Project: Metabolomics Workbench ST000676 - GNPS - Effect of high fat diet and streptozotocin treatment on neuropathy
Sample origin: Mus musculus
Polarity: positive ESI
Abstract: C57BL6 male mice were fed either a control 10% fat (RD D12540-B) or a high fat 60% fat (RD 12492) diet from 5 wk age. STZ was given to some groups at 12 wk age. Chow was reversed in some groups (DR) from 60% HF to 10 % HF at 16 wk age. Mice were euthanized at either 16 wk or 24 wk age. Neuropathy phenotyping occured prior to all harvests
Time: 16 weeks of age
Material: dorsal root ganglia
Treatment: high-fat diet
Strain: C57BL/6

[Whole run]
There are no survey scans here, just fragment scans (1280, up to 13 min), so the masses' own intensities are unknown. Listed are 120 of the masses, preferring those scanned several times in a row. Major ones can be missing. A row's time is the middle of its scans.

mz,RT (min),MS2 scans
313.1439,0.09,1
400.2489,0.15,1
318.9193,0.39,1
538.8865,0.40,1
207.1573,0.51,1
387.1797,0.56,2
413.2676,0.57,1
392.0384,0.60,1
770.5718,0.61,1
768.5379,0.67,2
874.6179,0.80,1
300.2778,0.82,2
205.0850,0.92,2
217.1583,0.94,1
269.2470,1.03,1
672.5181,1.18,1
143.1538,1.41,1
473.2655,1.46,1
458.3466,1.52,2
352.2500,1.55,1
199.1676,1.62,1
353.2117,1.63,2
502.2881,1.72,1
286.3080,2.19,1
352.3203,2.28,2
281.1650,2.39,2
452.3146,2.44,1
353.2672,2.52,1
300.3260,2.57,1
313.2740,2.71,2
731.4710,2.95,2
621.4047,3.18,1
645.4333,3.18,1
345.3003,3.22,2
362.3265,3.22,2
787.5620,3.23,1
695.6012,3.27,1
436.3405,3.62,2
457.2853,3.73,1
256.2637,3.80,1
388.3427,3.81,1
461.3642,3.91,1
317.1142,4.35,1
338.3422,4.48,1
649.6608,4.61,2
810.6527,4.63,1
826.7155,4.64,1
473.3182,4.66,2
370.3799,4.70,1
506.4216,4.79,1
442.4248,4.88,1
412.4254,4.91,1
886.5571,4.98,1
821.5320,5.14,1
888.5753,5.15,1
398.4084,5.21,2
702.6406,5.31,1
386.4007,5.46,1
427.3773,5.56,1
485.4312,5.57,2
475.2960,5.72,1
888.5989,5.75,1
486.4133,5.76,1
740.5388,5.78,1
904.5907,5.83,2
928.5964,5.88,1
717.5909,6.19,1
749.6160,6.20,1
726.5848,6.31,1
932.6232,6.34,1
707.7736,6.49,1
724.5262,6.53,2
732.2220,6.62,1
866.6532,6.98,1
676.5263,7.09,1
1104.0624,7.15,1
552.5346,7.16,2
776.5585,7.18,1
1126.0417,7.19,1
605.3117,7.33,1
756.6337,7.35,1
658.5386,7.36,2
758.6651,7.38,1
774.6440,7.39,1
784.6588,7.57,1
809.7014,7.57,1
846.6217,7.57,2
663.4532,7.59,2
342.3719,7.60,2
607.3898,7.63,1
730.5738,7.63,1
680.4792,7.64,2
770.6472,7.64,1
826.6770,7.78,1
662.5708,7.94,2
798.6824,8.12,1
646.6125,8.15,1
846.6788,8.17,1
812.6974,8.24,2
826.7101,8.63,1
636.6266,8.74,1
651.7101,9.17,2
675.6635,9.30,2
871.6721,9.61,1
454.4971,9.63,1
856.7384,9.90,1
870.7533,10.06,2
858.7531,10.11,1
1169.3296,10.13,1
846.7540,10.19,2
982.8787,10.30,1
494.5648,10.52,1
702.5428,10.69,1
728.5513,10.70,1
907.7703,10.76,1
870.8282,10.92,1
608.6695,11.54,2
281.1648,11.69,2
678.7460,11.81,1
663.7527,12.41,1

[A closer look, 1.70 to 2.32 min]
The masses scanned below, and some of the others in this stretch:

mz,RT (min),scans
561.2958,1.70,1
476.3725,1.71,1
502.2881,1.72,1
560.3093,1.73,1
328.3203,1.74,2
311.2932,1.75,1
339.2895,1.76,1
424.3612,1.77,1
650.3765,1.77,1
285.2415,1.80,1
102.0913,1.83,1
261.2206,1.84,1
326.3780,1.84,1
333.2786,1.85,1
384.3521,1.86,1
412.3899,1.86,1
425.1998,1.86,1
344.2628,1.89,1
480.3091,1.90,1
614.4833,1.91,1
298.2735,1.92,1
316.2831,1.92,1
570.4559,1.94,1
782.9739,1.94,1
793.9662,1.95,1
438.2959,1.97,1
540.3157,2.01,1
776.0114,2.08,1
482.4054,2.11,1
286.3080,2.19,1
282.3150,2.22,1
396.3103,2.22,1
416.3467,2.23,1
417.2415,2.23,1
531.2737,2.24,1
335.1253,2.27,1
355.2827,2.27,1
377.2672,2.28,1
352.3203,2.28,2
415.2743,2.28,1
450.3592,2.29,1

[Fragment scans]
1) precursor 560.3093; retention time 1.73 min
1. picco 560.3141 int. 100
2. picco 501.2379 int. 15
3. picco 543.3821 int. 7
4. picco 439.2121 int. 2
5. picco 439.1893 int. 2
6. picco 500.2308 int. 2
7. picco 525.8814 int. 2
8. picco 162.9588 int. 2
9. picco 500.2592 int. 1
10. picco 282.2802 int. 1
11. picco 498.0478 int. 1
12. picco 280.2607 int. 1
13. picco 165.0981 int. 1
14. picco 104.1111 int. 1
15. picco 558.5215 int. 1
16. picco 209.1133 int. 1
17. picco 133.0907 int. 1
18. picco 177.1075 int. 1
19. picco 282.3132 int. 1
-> A weak lead: LPC 18:1, C26H52NO7P, [M+K]+. A better scan would help confirm this.
Assigned peaks:
m/z 282.2802 C18H36NO+
m/z 501.2379 C23H43KO7P+
m/z 560.3141 precursor

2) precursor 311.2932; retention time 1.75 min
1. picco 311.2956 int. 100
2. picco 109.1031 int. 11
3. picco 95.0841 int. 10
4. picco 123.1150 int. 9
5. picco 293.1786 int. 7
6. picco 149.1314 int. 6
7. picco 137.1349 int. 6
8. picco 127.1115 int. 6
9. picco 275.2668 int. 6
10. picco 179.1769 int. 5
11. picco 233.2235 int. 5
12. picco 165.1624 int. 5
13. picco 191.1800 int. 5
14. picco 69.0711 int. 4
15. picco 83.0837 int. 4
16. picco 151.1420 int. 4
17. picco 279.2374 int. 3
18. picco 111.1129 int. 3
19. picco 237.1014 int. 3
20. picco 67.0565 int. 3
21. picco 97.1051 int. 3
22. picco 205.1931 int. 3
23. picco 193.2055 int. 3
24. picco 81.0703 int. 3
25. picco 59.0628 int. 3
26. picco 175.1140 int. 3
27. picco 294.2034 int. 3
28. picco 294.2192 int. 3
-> Tentative composition C20H39O2+.

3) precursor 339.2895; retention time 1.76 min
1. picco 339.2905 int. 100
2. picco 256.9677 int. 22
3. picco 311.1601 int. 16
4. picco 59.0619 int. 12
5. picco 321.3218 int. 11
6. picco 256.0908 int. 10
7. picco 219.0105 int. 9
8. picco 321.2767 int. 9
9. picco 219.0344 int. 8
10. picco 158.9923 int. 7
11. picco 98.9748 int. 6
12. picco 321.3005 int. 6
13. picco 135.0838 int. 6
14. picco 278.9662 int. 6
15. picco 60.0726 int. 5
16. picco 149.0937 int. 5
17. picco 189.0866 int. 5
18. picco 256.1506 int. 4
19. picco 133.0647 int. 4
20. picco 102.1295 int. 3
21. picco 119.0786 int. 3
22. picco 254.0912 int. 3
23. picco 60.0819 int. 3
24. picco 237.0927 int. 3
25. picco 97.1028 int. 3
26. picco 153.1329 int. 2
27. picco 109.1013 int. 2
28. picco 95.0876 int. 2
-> Tentative composition C21H39O3+. A better scan would help confirm this.

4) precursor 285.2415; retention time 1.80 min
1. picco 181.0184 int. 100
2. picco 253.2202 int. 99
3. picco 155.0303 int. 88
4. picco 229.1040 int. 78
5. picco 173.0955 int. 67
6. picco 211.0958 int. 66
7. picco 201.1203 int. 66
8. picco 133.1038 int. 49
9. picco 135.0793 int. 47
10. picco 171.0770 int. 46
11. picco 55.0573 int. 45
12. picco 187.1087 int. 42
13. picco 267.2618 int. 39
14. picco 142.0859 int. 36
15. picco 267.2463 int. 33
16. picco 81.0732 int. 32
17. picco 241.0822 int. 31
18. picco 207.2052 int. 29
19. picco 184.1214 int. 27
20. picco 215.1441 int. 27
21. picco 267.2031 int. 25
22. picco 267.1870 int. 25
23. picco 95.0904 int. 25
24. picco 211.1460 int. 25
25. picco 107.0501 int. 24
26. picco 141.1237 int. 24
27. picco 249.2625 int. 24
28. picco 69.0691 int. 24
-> Fragments with one fitting formula: 69.0691 C5H9+. Formula: undetermined. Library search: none.

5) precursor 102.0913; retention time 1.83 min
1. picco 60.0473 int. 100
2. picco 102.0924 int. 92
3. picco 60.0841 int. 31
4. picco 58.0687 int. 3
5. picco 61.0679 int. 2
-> Tentative composition C5H12NO+.

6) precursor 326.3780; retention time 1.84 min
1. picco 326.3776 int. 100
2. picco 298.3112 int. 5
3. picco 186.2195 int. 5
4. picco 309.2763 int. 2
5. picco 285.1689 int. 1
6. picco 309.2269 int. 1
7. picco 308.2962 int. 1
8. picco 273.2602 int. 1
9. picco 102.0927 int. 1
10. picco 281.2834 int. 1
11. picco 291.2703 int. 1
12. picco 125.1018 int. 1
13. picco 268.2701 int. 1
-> Tentative composition C22H48N+.

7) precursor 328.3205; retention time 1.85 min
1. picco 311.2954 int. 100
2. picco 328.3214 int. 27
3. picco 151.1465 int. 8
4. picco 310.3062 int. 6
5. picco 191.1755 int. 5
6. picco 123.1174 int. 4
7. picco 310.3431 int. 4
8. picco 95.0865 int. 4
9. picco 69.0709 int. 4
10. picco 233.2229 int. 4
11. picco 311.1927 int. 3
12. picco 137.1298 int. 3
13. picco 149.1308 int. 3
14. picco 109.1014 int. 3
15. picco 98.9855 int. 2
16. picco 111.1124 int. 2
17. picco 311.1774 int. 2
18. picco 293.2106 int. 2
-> Tentative composition C20H42NO2+. This ion alone may not settle the call.
Assigned peaks:
m/z 123.1174 C9H15+
m/z 311.2954 C20H39O2+
m/z 328.3214 precursor

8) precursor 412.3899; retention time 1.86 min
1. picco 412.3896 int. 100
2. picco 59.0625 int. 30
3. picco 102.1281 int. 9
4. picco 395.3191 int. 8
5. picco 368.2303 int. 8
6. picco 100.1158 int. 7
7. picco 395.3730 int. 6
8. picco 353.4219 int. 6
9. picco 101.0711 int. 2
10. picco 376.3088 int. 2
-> Fragments with one fitting formula: 102.1281 C6H16N+, 101.0711 C4H9N2O+. Formula: undetermined. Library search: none.

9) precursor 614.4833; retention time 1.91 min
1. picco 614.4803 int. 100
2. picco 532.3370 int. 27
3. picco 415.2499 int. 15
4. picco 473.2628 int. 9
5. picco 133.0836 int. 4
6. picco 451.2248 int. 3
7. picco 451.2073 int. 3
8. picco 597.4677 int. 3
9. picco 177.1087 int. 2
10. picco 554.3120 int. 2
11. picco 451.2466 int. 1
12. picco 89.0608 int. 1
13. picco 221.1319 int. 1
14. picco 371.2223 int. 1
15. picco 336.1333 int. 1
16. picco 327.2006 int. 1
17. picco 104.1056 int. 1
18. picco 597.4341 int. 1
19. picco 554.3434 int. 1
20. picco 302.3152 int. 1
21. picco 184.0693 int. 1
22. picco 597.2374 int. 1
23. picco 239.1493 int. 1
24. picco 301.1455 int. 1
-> Tentative composition C31H68NO10+. A better scan would help confirm this.

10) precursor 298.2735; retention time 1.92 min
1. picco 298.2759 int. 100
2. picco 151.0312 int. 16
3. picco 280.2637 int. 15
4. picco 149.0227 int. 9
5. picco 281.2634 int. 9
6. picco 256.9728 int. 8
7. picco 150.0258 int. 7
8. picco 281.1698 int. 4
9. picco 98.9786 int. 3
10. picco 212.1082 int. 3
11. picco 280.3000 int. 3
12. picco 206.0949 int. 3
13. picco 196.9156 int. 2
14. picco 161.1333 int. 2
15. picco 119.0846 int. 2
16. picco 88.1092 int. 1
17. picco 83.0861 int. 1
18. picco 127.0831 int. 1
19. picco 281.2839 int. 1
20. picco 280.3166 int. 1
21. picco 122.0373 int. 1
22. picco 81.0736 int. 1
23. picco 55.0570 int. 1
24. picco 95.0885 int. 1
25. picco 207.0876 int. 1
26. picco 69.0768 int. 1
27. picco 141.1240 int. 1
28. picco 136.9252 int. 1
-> Precursor loses H2O to 280.2637. Fragments with one fitting formula: 83.0861 C6H11+. Formula: undetermined. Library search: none.

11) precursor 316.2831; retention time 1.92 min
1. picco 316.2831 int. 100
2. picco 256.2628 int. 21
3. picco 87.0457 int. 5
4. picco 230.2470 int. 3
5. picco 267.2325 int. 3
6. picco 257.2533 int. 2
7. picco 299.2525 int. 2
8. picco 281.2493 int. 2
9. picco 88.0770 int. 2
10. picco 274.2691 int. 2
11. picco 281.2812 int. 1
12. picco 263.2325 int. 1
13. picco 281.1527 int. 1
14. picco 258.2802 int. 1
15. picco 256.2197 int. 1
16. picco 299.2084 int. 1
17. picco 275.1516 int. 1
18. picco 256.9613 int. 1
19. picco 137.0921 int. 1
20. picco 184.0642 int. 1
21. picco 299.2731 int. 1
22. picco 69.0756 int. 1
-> Precursor loses C2H4O2 to 256.2628. Tentative formulas, best first: C18H38NO3+, score 0.24. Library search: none.

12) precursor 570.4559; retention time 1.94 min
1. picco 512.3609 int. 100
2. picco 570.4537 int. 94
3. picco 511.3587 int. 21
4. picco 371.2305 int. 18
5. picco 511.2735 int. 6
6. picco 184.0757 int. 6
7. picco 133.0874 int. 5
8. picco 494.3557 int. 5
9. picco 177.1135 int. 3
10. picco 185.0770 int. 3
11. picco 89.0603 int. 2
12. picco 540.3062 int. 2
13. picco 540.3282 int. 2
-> C29H64NO9+; most likely C29H60O9 as [M+NH4]+. No structure assigned.

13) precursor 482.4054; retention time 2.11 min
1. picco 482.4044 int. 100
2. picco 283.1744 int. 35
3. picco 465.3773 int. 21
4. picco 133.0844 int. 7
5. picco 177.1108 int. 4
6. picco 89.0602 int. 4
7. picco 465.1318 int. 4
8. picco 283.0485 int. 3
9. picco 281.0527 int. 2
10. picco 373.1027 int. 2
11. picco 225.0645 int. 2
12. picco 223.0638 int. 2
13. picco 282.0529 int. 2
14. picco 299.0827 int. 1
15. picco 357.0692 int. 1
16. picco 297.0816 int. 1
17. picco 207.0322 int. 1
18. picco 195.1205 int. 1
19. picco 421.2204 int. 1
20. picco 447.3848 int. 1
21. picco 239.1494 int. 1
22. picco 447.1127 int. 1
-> C25H56NO7+; most likely C25H52O7 as [M+NH4]+. No structure assigned. A better scan would help confirm this.
Assigned peaks:
m/z 283.1744 C12H27O7+
m/z 465.3773 C25H53O7+
m/z 482.4044 precursor
Structure candidates for C25H52O7 [M+NH4]+, most likely first:
0.23 CCCCCCCCCCCCCOCCOCCOCCOCCOCCOCCO
0.04 CCCCCCCCCCCC(C)OCCOCCOCCOCCOCCOCCO (in silico)
0.73 something else

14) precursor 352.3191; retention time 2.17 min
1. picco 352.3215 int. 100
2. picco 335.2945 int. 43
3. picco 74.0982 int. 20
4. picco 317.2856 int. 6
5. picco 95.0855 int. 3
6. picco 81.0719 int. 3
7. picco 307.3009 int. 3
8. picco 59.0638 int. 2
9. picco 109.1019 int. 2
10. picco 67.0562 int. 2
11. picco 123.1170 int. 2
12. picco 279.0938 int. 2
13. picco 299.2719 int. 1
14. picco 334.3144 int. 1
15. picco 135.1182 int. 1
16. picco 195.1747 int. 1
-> The ion is C22H42NO2+. A better scan would help confirm this.
Assigned peaks:
m/z 95.0855 C7H11+
m/z 109.1019 C8H13+
m/z 123.1170 C9H15+
m/z 307.3009 C21H39O+
m/z 335.2945 C22H39O2+
m/z 352.3215 precursor

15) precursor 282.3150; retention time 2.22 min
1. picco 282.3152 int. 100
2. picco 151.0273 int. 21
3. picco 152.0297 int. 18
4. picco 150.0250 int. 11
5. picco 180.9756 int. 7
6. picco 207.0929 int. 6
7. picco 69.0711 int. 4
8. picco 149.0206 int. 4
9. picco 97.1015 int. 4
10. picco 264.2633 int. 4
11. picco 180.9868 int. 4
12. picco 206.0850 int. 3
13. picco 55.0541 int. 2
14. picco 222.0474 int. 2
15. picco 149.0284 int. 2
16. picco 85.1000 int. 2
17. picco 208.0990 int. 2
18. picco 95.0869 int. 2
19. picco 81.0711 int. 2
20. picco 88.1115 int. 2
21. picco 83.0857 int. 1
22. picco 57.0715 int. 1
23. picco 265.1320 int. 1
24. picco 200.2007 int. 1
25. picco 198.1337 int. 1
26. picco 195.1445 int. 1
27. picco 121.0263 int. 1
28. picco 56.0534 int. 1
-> Fragments with one fitting formula: 97.1015 C7H13+, 88.1115 C5H14N+, 83.0857 C6H11+, 55.0541 C4H7+. Formula: undetermined. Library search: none.

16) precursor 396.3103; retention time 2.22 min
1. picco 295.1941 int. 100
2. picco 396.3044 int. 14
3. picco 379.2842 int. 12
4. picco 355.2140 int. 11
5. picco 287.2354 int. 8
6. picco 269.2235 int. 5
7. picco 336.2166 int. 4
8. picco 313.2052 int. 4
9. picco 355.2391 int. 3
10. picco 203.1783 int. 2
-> The ion is C23H42NO4+. Some main peaks are unassigned, so the spectrum may be mixed.

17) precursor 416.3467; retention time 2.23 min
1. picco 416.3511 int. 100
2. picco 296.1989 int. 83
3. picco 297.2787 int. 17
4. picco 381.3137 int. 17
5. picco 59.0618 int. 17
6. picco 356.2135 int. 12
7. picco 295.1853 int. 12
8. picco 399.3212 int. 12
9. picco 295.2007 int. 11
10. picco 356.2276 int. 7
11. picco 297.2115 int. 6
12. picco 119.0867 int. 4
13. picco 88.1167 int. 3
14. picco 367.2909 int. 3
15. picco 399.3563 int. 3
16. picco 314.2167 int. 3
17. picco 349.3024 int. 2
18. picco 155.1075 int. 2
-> Precursor loses NH3 to 399.3212. Tentative formulas, best first: C22H46N3O4+, score 0.19. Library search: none.

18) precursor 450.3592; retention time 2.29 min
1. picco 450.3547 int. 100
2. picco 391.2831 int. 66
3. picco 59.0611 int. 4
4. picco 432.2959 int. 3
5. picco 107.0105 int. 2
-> Fragments with one fitting formula: 59.0611 C2H7N2+. Tentative formulas, best first: C27H48NO4+, score 0.13. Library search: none.

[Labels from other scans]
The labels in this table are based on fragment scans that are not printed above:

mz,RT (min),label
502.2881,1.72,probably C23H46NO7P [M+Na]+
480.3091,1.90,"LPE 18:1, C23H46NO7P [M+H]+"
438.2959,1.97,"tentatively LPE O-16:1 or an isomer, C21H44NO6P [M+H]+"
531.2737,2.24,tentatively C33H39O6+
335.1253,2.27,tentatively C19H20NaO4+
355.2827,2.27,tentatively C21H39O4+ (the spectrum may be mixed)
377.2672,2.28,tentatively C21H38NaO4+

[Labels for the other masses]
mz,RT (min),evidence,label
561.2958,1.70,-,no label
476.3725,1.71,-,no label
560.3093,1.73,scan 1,"tentatively LPC 18:1, C26H52NO7P [M+K]+"
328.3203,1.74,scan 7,tentatively C20H42NO2+
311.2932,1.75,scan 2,tentatively C20H39O2+
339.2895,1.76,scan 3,tentatively C21H39O3+
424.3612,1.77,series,"likely a PEG-type polymer or detergent, in a series 44.026 Da apart in neutral mass"
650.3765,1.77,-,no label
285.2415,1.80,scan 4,no label
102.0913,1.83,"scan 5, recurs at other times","tentatively C5H12NO+ (perhaps background, or a peak's tail)"
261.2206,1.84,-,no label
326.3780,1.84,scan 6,tentatively C22H48N+
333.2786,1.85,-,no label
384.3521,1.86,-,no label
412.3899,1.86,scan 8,no label
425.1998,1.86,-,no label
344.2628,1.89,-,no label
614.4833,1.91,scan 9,tentatively C31H68NO10+
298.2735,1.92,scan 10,no label
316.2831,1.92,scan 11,no label
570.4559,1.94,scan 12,probably C29H60O9 [M+NH4]+
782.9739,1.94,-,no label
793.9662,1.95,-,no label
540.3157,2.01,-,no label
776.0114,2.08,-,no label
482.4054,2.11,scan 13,probably C25H52O7 [M+NH4]+
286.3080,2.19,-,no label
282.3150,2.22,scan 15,no label
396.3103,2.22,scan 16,probably C23H42NO4+ (the spectrum may be mixed)
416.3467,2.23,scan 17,no label
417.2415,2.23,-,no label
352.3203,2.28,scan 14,probably C22H42NO2+
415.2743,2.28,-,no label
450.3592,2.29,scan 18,no label